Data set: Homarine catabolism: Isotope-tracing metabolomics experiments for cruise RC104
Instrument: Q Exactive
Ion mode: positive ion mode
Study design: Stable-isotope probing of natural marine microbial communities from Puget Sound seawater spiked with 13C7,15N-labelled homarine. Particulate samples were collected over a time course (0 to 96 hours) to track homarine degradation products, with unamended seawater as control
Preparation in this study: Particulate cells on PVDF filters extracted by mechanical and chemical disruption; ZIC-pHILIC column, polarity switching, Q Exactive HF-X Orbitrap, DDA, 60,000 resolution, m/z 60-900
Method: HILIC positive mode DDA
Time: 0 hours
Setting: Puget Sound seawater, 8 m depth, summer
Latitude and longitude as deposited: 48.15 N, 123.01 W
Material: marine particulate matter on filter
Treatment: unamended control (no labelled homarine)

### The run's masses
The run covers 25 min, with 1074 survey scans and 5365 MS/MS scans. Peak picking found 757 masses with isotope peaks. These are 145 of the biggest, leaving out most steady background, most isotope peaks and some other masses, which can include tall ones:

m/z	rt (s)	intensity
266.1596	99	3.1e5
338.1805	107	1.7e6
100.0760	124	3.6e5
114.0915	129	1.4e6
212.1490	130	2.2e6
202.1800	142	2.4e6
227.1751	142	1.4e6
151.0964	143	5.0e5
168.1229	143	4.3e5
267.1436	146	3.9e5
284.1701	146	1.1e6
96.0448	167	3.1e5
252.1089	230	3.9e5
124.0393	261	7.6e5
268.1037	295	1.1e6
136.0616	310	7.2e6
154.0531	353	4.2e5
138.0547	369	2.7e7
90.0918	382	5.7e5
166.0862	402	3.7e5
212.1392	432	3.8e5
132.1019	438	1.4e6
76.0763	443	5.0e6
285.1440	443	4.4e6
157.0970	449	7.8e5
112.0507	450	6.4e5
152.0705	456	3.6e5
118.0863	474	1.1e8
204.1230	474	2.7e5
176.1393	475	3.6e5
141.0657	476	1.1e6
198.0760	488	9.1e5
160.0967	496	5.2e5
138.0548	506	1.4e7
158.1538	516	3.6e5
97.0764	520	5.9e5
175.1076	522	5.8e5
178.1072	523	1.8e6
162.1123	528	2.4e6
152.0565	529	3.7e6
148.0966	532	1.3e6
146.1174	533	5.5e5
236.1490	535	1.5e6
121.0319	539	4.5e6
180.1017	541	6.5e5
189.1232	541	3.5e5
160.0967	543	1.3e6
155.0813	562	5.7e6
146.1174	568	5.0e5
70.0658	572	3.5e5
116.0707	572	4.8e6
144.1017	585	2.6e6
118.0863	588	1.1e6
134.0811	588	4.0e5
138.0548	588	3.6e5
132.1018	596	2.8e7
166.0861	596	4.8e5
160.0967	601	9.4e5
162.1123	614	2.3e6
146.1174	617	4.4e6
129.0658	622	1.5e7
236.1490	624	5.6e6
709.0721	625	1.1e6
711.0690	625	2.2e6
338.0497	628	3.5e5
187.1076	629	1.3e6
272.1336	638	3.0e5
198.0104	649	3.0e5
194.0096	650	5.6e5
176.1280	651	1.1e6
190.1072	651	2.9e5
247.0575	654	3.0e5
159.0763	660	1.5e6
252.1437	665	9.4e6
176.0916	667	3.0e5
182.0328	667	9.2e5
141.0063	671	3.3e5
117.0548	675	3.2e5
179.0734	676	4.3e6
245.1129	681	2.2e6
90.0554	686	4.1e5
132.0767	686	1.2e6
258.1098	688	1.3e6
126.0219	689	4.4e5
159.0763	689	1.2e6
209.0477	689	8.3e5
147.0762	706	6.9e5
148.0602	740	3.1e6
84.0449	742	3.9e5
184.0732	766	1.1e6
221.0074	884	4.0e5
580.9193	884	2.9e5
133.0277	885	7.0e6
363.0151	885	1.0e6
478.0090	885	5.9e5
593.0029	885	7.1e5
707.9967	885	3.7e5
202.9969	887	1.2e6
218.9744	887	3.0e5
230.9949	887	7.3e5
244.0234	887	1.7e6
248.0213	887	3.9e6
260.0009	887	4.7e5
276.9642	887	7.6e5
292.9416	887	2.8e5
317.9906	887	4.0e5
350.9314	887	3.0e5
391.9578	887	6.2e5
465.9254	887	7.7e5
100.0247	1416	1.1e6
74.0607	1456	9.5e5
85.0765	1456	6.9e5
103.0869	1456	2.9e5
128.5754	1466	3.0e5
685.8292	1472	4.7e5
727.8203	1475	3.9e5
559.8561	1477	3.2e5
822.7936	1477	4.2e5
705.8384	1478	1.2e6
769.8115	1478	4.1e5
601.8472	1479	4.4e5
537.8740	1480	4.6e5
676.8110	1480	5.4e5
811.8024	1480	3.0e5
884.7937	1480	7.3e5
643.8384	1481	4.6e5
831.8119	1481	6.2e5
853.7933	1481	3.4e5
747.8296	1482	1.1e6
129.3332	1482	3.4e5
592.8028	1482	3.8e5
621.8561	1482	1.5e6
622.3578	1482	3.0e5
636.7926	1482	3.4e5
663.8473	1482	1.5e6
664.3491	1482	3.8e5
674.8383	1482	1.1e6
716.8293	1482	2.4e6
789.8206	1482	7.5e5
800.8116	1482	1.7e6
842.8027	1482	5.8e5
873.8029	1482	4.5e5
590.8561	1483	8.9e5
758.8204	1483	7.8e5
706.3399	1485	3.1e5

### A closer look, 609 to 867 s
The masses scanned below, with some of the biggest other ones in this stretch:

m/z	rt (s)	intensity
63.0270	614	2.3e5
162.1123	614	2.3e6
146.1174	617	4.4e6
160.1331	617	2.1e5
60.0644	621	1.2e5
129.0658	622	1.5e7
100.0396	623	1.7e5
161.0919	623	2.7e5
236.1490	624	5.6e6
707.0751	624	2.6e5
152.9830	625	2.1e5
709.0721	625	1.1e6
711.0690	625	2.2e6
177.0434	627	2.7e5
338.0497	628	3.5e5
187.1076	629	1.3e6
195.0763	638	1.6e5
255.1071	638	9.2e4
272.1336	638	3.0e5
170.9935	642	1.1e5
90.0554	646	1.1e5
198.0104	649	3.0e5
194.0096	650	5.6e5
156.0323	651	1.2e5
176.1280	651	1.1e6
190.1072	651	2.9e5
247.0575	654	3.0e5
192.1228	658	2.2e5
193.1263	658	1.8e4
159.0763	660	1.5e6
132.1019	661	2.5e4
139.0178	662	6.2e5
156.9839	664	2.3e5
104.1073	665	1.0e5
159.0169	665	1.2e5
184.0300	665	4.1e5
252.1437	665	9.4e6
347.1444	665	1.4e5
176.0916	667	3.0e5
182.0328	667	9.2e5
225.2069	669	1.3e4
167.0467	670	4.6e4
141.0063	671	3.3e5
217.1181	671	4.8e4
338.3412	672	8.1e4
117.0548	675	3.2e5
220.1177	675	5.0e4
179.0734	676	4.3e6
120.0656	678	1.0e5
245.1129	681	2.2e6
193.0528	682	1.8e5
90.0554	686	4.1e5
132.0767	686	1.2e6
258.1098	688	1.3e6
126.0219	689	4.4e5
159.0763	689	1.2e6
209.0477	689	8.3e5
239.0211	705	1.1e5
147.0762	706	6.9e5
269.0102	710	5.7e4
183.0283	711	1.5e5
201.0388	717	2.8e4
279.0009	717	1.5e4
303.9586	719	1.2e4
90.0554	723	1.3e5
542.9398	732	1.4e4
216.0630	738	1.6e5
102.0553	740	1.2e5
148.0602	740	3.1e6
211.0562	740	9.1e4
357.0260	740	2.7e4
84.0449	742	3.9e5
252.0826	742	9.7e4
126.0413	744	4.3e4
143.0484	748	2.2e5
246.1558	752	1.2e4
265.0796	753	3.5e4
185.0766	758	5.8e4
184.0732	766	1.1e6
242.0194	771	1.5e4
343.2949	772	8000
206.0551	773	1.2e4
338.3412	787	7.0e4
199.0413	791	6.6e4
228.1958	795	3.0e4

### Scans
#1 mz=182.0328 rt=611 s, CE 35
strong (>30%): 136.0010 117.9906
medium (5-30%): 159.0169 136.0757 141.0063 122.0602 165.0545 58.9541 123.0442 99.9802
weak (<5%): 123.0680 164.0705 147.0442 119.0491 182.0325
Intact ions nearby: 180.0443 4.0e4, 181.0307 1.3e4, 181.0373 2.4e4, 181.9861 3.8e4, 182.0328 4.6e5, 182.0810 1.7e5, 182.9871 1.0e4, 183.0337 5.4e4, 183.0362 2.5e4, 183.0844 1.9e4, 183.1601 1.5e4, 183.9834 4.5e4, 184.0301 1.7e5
No confident formula. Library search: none.

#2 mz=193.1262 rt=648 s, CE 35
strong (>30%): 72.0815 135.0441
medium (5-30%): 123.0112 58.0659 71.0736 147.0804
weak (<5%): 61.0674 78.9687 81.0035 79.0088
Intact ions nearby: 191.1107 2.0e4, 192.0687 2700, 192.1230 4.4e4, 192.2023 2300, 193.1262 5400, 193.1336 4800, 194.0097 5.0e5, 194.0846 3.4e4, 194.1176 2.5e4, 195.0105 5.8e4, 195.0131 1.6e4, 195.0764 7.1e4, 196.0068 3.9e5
Best ion formula, uncertain: C8H18NO4+. What was isolated is the M+1 isotope of that ion.

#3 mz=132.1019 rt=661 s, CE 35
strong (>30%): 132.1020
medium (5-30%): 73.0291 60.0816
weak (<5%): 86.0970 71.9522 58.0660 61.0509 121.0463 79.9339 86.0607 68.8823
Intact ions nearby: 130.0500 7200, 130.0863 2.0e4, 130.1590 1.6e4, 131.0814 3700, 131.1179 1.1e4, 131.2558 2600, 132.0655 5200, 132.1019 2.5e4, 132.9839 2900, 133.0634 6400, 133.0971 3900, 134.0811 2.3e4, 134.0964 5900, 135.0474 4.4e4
Composition C6H14NO2+; not identified further. This scan alone may not settle the call.
Fragment ions:
- m/z 58.0660 C3H8N+
- m/z 60.0816 C3H10N+
- m/z 73.0291 C3H5O2+
- m/z 86.0607 C4H8NO+
- m/z 86.0970 C5H12N+
- m/z 132.1020 C6H14NO2+ precursor
Chance of each structure for C6H14NO2 [M]+:
- 2-formyloxyethyl(trimethyl)azanium, C[N+](C)(C)CCOC=O: 42%
- not listed: 58%

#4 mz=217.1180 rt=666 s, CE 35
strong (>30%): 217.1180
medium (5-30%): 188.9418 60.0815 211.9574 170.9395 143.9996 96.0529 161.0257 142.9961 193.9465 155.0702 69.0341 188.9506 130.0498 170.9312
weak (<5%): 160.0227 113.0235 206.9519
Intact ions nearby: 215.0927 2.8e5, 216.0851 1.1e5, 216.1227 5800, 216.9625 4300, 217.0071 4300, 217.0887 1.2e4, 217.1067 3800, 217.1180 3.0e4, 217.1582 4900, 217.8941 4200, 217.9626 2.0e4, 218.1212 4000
Composition C9H17N2O4+; not identified further. This ion alone may not settle the call. The spectrum may be mixed.

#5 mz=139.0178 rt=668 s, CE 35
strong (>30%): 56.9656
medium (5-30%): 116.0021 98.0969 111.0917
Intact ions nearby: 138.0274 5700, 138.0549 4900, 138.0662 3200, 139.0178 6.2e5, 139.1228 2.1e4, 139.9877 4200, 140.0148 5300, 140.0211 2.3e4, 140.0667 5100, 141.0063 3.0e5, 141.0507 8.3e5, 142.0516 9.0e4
Reads as calcium adduct ion (CaC4H7N2O+). This scan alone may not settle the call.

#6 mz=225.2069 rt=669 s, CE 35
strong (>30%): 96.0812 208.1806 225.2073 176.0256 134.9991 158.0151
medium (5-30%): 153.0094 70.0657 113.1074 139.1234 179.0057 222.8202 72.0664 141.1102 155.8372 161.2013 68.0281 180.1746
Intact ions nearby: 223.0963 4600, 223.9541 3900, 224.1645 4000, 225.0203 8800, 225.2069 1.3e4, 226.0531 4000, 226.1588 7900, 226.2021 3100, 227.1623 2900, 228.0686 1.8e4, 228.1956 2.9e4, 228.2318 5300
Best ion formula, uncertain: C12H25N4+. The call may need more than this one scan.
Fragment ions:
- m/z 70.0657 C4H8N+
- m/z 96.0812 C6H10N+
- m/z 113.1074 C6H13N2+
- m/z 139.1234 C8H15N2+
- m/z 208.1806 C12H22N3+
- m/z 225.2073 C12H25N4+ precursor
Chance of each structure for C12H24N4 [M+H]+:
- CC1CC2NC(C)NC3NC(C)CC(N1)C23: 17%
- 5,12-dimethyl-1,4,8,11-tetrazacyclotetradeca-4,11-diene, CC1=NCCNCCC(C)=NCCNCC1: 11%
- CC1CC2NC(C)CC3NC(C)CC(N1)N32: 4%
- not listed: 68%

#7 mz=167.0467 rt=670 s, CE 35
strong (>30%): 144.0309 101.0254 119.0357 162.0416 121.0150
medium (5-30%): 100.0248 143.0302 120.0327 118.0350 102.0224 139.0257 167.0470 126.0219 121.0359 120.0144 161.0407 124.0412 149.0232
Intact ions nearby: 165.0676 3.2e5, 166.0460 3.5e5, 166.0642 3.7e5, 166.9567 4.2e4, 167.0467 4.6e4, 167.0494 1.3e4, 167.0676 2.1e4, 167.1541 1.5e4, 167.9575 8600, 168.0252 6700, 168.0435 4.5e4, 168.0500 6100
No confident formula. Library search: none. The spectrum may be mixed.

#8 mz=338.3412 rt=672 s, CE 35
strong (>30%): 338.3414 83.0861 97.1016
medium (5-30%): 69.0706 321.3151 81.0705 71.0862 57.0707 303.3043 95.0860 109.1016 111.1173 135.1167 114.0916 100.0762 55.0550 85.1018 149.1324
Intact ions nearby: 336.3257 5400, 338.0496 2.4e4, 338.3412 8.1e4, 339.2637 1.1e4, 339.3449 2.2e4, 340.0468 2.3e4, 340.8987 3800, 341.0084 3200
Likely formula C22H43NO ([M+H]+, ion C22H44NO+).
Fragment ions:
- m/z 55.0550 C4H7+
- m/z 57.0707 C4H9+
- m/z 69.0706 C5H9+
- m/z 71.0862 C5H11+
- m/z 81.0705 C6H9+
- m/z 83.0861 C6H11+
- m/z 85.1018 C6H13+
- m/z 95.0860 C7H11+
- m/z 97.1016 C7H13+
- m/z 100.0762 C5H10NO+
- m/z 109.1016 C8H13+
- m/z 111.1173 C8H15+
- m/z 114.0916 C6H12NO+
- m/z 135.1167 C10H15+
- m/z 149.1324 C11H17+
- m/z 321.3151 C22H41O+
- m/z 338.3414 C22H44NO+ precursor

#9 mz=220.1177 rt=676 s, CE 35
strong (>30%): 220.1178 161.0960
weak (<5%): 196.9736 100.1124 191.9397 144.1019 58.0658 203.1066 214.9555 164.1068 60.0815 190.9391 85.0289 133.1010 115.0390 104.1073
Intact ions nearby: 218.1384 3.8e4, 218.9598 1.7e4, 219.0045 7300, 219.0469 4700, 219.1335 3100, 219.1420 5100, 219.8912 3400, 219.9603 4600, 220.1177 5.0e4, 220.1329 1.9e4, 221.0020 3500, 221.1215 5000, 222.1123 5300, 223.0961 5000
Best ion formula, uncertain: C9H18NO5+. This ion alone may not settle the call.

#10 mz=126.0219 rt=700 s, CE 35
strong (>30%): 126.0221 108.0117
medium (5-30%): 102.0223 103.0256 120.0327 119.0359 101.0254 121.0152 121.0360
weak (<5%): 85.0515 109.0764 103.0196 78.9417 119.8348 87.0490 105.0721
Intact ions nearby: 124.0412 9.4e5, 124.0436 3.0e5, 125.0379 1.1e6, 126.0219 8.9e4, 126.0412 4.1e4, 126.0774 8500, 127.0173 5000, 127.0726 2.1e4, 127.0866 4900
[M+H]+ of C2H7NO3S: Taurine, NCCS(=O)(=O)O.

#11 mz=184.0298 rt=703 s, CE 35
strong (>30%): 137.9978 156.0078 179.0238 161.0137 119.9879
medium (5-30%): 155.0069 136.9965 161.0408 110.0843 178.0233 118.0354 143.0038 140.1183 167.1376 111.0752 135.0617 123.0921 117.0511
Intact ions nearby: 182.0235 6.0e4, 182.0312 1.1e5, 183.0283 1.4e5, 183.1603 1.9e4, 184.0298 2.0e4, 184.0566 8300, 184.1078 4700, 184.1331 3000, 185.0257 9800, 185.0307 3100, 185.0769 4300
No confident formula. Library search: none.

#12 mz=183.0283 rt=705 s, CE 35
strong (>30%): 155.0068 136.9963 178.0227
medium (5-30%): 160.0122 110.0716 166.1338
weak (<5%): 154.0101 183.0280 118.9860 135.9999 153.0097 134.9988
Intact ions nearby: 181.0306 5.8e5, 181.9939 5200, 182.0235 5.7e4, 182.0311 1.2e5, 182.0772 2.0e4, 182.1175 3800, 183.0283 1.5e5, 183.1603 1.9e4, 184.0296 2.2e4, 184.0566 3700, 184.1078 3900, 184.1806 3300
No confident formula. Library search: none.

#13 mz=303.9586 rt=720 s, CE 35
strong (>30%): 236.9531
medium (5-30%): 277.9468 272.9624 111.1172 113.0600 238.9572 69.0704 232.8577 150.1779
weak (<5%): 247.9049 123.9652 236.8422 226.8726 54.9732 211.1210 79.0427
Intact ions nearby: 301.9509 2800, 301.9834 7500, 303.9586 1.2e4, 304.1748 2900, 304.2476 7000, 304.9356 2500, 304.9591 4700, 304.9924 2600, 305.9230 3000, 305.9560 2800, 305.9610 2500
Reads as inorganic or metal-containing ion.

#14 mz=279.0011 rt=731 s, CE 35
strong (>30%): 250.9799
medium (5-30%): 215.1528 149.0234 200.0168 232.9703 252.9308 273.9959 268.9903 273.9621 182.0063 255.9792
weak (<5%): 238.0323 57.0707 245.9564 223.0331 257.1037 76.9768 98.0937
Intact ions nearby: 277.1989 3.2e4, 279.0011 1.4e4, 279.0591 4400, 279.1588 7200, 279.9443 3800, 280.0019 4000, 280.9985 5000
Reads as inorganic or metal-containing ion.

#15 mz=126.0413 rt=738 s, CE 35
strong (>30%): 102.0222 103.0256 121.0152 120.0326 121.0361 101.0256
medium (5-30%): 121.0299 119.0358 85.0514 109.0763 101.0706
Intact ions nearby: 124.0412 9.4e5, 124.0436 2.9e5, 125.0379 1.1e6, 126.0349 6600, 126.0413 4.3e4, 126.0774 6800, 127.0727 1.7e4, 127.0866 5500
No confident formula. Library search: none.

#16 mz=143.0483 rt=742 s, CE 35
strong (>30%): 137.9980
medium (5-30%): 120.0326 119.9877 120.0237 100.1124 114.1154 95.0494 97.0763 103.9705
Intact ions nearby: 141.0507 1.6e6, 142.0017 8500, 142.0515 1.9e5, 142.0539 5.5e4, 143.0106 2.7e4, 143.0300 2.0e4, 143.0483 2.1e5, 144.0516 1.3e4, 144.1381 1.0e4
Small ions: 95.0494 C6H7O+. No confident formula. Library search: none.

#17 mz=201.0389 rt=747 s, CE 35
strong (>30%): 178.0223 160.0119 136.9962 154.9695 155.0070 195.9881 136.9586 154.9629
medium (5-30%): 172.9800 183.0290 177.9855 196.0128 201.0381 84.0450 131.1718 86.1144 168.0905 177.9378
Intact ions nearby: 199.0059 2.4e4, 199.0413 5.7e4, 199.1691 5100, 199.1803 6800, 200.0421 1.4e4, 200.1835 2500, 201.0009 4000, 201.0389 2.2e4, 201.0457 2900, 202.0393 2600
Precursor loses H2O to 183.0290. No confident formula. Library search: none.

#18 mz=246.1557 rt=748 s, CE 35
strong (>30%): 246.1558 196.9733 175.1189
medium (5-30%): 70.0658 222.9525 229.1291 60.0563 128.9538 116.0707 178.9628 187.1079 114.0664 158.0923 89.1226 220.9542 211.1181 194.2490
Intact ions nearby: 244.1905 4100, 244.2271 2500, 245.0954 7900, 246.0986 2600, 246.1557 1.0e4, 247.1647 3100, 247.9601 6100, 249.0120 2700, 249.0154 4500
Best ion formula, uncertain: C9H20N5O3+. This scan alone may not settle the call.
Fragment ions:
- m/z 70.0658 C4H8N+
- m/z 114.0664 C4H8N3O+
- m/z 116.0707 C5H10NO2+
- m/z 158.0923 C6H12N3O2+
- m/z 175.1189 C6H15N4O2+
- m/z 187.1079 C8H15N2O3+
- m/z 229.1291 C9H17N4O3+
- m/z 246.1558 C9H20N5O3+ precursor
Chance of each structure for C9H19N5O3 [M+H]+:
- alanylarginine, CC(N)C(=O)NC(CCCN=C(N)N)C(=O)O: 17%
- not listed: 83%

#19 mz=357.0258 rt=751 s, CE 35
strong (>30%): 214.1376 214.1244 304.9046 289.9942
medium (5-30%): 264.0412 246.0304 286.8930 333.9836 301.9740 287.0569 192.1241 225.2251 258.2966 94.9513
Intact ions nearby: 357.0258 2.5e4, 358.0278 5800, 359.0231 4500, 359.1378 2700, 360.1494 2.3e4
Best ion formula, uncertain: C9H18KO10S+. This ion alone may not settle the call. Much of the strong signal is not assigned to this ion.

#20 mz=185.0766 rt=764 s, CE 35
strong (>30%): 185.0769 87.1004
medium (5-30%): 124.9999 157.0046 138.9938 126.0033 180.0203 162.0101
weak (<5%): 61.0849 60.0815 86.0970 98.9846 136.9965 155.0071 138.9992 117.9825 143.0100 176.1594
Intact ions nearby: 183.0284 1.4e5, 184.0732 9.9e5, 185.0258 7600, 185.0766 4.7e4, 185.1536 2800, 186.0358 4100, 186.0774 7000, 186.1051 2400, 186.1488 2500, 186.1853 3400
Composition C5H15NO4P+; not identified further. What was isolated is the M+1 isotope of that ion.

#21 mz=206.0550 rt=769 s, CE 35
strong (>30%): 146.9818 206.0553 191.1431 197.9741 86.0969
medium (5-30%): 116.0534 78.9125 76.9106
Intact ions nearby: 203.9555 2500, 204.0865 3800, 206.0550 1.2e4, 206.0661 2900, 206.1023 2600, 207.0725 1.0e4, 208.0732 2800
[M+Na]+ of C5H14NO4P; best candidate, uncertain: Phosphocholine, C[N+](C)(C)CCOP(=O)([O-])O.
Fragment ions:
- m/z 86.0969 C5H12N+
- m/z 146.9818 C2H5NaO4P+
- m/z 206.0553 C5H14NNaO4P+ precursor
Chance of each structure for C5H14NO4P [M+Na]+:
- Phosphocholine, C[N+](C)(C)CCOP(=O)([O-])O: 64%
- not listed: 36%

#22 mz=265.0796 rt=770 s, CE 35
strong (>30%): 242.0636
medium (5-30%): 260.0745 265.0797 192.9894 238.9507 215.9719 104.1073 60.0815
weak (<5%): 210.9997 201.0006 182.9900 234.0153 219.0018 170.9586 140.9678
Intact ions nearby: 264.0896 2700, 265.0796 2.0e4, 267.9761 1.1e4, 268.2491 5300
Small ions: 60.0815 C3H10N+. No confident formula. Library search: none.

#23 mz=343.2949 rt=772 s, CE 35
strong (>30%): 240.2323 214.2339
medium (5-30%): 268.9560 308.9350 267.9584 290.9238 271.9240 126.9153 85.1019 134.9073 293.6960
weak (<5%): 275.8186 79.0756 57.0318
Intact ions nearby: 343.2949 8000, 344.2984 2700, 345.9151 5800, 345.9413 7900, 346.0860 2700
Composition C19H39N2O3+; not identified further. Much of the strong signal is not assigned to this ion.

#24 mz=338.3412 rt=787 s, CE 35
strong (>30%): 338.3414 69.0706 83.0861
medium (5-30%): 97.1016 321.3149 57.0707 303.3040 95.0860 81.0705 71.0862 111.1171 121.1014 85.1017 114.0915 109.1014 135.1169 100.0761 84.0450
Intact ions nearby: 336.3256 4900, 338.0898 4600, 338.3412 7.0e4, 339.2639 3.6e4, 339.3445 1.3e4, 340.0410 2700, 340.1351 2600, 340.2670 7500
Likely formula C22H43NO ([M+H]+, ion C22H44NO+). Class: Fatty Acyls.
Fragment ions:
- m/z 57.0707 C4H9+
- m/z 69.0706 C5H9+
- m/z 71.0862 C5H11+
- m/z 81.0705 C6H9+
- m/z 83.0861 C6H11+
- m/z 84.0450 C4H6NO+
- m/z 85.1017 C6H13+
- m/z 95.0860 C7H11+
- m/z 97.1016 C7H13+
- m/z 100.0761 C5H10NO+
- m/z 109.1014 C8H13+
- m/z 111.1171 C8H15+
- m/z 114.0915 C6H12NO+
- m/z 121.1014 C9H13+
- m/z 135.1169 C10H15+
- m/z 338.3414 C22H44NO+ precursor

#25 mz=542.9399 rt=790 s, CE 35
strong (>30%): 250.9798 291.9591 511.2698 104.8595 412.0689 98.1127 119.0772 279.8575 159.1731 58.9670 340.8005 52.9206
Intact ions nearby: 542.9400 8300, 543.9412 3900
Reads as inorganic or metal-containing ion.

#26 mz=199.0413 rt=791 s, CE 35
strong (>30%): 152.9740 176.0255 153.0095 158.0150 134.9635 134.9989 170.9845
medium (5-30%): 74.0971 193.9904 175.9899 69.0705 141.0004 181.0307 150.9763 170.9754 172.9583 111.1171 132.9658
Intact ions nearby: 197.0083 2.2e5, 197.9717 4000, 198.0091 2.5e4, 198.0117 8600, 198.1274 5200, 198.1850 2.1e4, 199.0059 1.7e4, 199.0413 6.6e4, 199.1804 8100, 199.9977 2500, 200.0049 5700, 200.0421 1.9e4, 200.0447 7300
Small ions: 69.0705 C5H9+. No confident formula. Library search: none.

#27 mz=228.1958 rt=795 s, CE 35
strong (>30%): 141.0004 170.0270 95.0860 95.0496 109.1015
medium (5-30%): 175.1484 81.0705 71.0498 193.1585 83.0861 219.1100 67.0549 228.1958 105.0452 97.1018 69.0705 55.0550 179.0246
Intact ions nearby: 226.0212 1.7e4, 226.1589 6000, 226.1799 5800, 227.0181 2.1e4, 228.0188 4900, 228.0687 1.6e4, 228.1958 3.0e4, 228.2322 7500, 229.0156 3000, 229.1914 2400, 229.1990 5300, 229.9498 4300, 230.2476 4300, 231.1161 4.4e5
Composition C13H26NO2+; not identified further.
Fragment ions:
- m/z 55.0550 C4H7+
- m/z 67.0549 C5H7+
- m/z 69.0705 C5H9+
- m/z 71.0498 C4H7O+
- m/z 81.0705 C6H9+
- m/z 83.0861 C6H11+
- m/z 95.0496 C6H7O+
- m/z 95.0860 C7H11+
- m/z 97.1018 C7H13+
- m/z 109.1015 C8H13+
- m/z 175.1484 C13H19+
- m/z 193.1585 C13H21O+
- m/z 228.1958 C13H26NO2+ precursor

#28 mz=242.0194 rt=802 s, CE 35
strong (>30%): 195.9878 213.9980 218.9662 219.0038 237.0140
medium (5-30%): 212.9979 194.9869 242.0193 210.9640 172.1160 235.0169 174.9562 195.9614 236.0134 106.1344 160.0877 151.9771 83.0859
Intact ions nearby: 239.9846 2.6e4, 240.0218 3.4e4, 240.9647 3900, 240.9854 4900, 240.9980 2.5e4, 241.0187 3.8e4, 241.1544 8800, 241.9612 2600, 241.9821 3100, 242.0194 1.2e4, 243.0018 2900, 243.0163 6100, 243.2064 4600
No confident formula. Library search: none.

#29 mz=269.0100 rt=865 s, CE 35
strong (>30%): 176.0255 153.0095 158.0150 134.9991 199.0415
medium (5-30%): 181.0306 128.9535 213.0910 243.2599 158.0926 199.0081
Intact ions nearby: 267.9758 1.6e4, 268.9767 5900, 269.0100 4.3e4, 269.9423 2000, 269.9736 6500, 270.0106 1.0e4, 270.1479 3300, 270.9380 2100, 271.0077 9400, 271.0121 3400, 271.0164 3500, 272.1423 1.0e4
Reads as metal adduct ion.

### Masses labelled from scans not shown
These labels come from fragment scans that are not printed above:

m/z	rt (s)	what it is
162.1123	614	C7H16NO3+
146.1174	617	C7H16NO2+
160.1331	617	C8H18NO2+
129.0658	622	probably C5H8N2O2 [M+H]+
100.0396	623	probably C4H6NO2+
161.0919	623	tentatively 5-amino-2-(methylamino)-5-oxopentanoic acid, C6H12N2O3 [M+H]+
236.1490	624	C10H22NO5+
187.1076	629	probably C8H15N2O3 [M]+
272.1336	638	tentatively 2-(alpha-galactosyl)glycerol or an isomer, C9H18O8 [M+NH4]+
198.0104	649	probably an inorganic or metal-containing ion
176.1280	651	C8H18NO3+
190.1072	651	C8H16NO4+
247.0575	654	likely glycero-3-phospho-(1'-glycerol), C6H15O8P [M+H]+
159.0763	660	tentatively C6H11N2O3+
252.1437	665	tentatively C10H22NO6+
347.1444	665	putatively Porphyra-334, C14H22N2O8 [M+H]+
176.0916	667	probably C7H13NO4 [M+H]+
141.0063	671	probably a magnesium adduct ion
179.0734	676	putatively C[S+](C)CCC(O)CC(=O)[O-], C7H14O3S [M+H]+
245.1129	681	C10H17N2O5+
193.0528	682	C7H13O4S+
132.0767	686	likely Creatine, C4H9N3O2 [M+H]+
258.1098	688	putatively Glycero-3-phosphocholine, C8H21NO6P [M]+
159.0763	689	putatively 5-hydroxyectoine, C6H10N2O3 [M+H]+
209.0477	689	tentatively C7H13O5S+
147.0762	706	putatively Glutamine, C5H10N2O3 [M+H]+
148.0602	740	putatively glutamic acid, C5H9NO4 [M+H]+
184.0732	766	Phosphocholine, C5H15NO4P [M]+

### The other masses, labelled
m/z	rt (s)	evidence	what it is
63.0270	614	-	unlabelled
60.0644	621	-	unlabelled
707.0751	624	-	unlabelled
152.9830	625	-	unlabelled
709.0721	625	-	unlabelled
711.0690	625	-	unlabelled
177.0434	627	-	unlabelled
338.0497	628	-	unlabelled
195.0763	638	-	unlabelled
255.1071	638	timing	probably [M+H]+ of the molecule that gives 272.1336 (tentatively 2-(alpha-galactosyl)glycerol or an isomer)
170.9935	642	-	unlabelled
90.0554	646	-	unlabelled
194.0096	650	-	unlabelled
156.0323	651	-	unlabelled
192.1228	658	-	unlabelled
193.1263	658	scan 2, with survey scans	probably an isotope peak of 192.1228
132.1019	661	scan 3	probably C6H14NO2+
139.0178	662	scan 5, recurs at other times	probably a calcium adduct ion (perhaps background, or a peak's tail)
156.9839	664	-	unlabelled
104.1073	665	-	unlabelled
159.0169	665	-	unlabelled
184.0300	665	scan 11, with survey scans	probably an isotope peak of 182.0328
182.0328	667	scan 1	unlabelled
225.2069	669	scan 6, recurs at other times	tentatively C12H25N4+ (perhaps background, or a peak's tail)
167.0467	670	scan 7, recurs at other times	unlabelled (perhaps background, or a peak's tail)
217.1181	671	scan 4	probably C9H17N2O4+ (the spectrum may be mixed)
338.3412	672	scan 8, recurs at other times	probably C22H43NO [M+H]+ (perhaps background, or a peak's tail)
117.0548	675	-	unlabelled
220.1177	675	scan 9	tentatively C9H18NO5+
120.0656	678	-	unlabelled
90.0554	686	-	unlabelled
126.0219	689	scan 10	likely Taurine, C2H7NO3S [M+H]+
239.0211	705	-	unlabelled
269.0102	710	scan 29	probably a metal adduct ion
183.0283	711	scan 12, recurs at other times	unlabelled (perhaps background, or a peak's tail)
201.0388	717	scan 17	unlabelled
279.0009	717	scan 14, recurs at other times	probably an inorganic or metal-containing ion (perhaps background, or a peak's tail)
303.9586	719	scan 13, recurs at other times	probably an inorganic or metal-containing ion (perhaps background, or a peak's tail)
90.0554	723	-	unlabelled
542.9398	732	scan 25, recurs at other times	probably an inorganic or metal-containing ion (perhaps background, or a peak's tail)
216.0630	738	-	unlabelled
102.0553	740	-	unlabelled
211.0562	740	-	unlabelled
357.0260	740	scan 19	tentatively C9H18KO10S+ (the spectrum may be mixed)
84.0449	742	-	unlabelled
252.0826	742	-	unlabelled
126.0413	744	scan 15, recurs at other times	unlabelled (perhaps background, or a peak's tail)
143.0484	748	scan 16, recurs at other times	unlabelled (perhaps background, or a peak's tail)
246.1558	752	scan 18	tentatively C9H20N5O3+
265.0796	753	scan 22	unlabelled
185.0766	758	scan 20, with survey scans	probably an isotope peak of 184.0732
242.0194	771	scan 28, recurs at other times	unlabelled (perhaps background, or a peak's tail)
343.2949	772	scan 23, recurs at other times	probably C19H39N2O3+ (the spectrum may be mixed) (perhaps background, or a peak's tail)
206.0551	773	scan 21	tentatively Phosphocholine, C5H14NO4P [M+Na]+
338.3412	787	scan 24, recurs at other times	probably C22H43NO [M+H]+ (perhaps background, or a peak's tail)
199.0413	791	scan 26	unlabelled
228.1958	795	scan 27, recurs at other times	C13H26NO2+ (perhaps background, or a peak's tail)

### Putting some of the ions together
- At 638 s, 2 masses probably come from one molecule, tentatively 2-(alpha-galactosyl)glycerol or an isomer (C9H18O8): 272.1336 [M+NH4]+ and 255.1071 [M+H]+.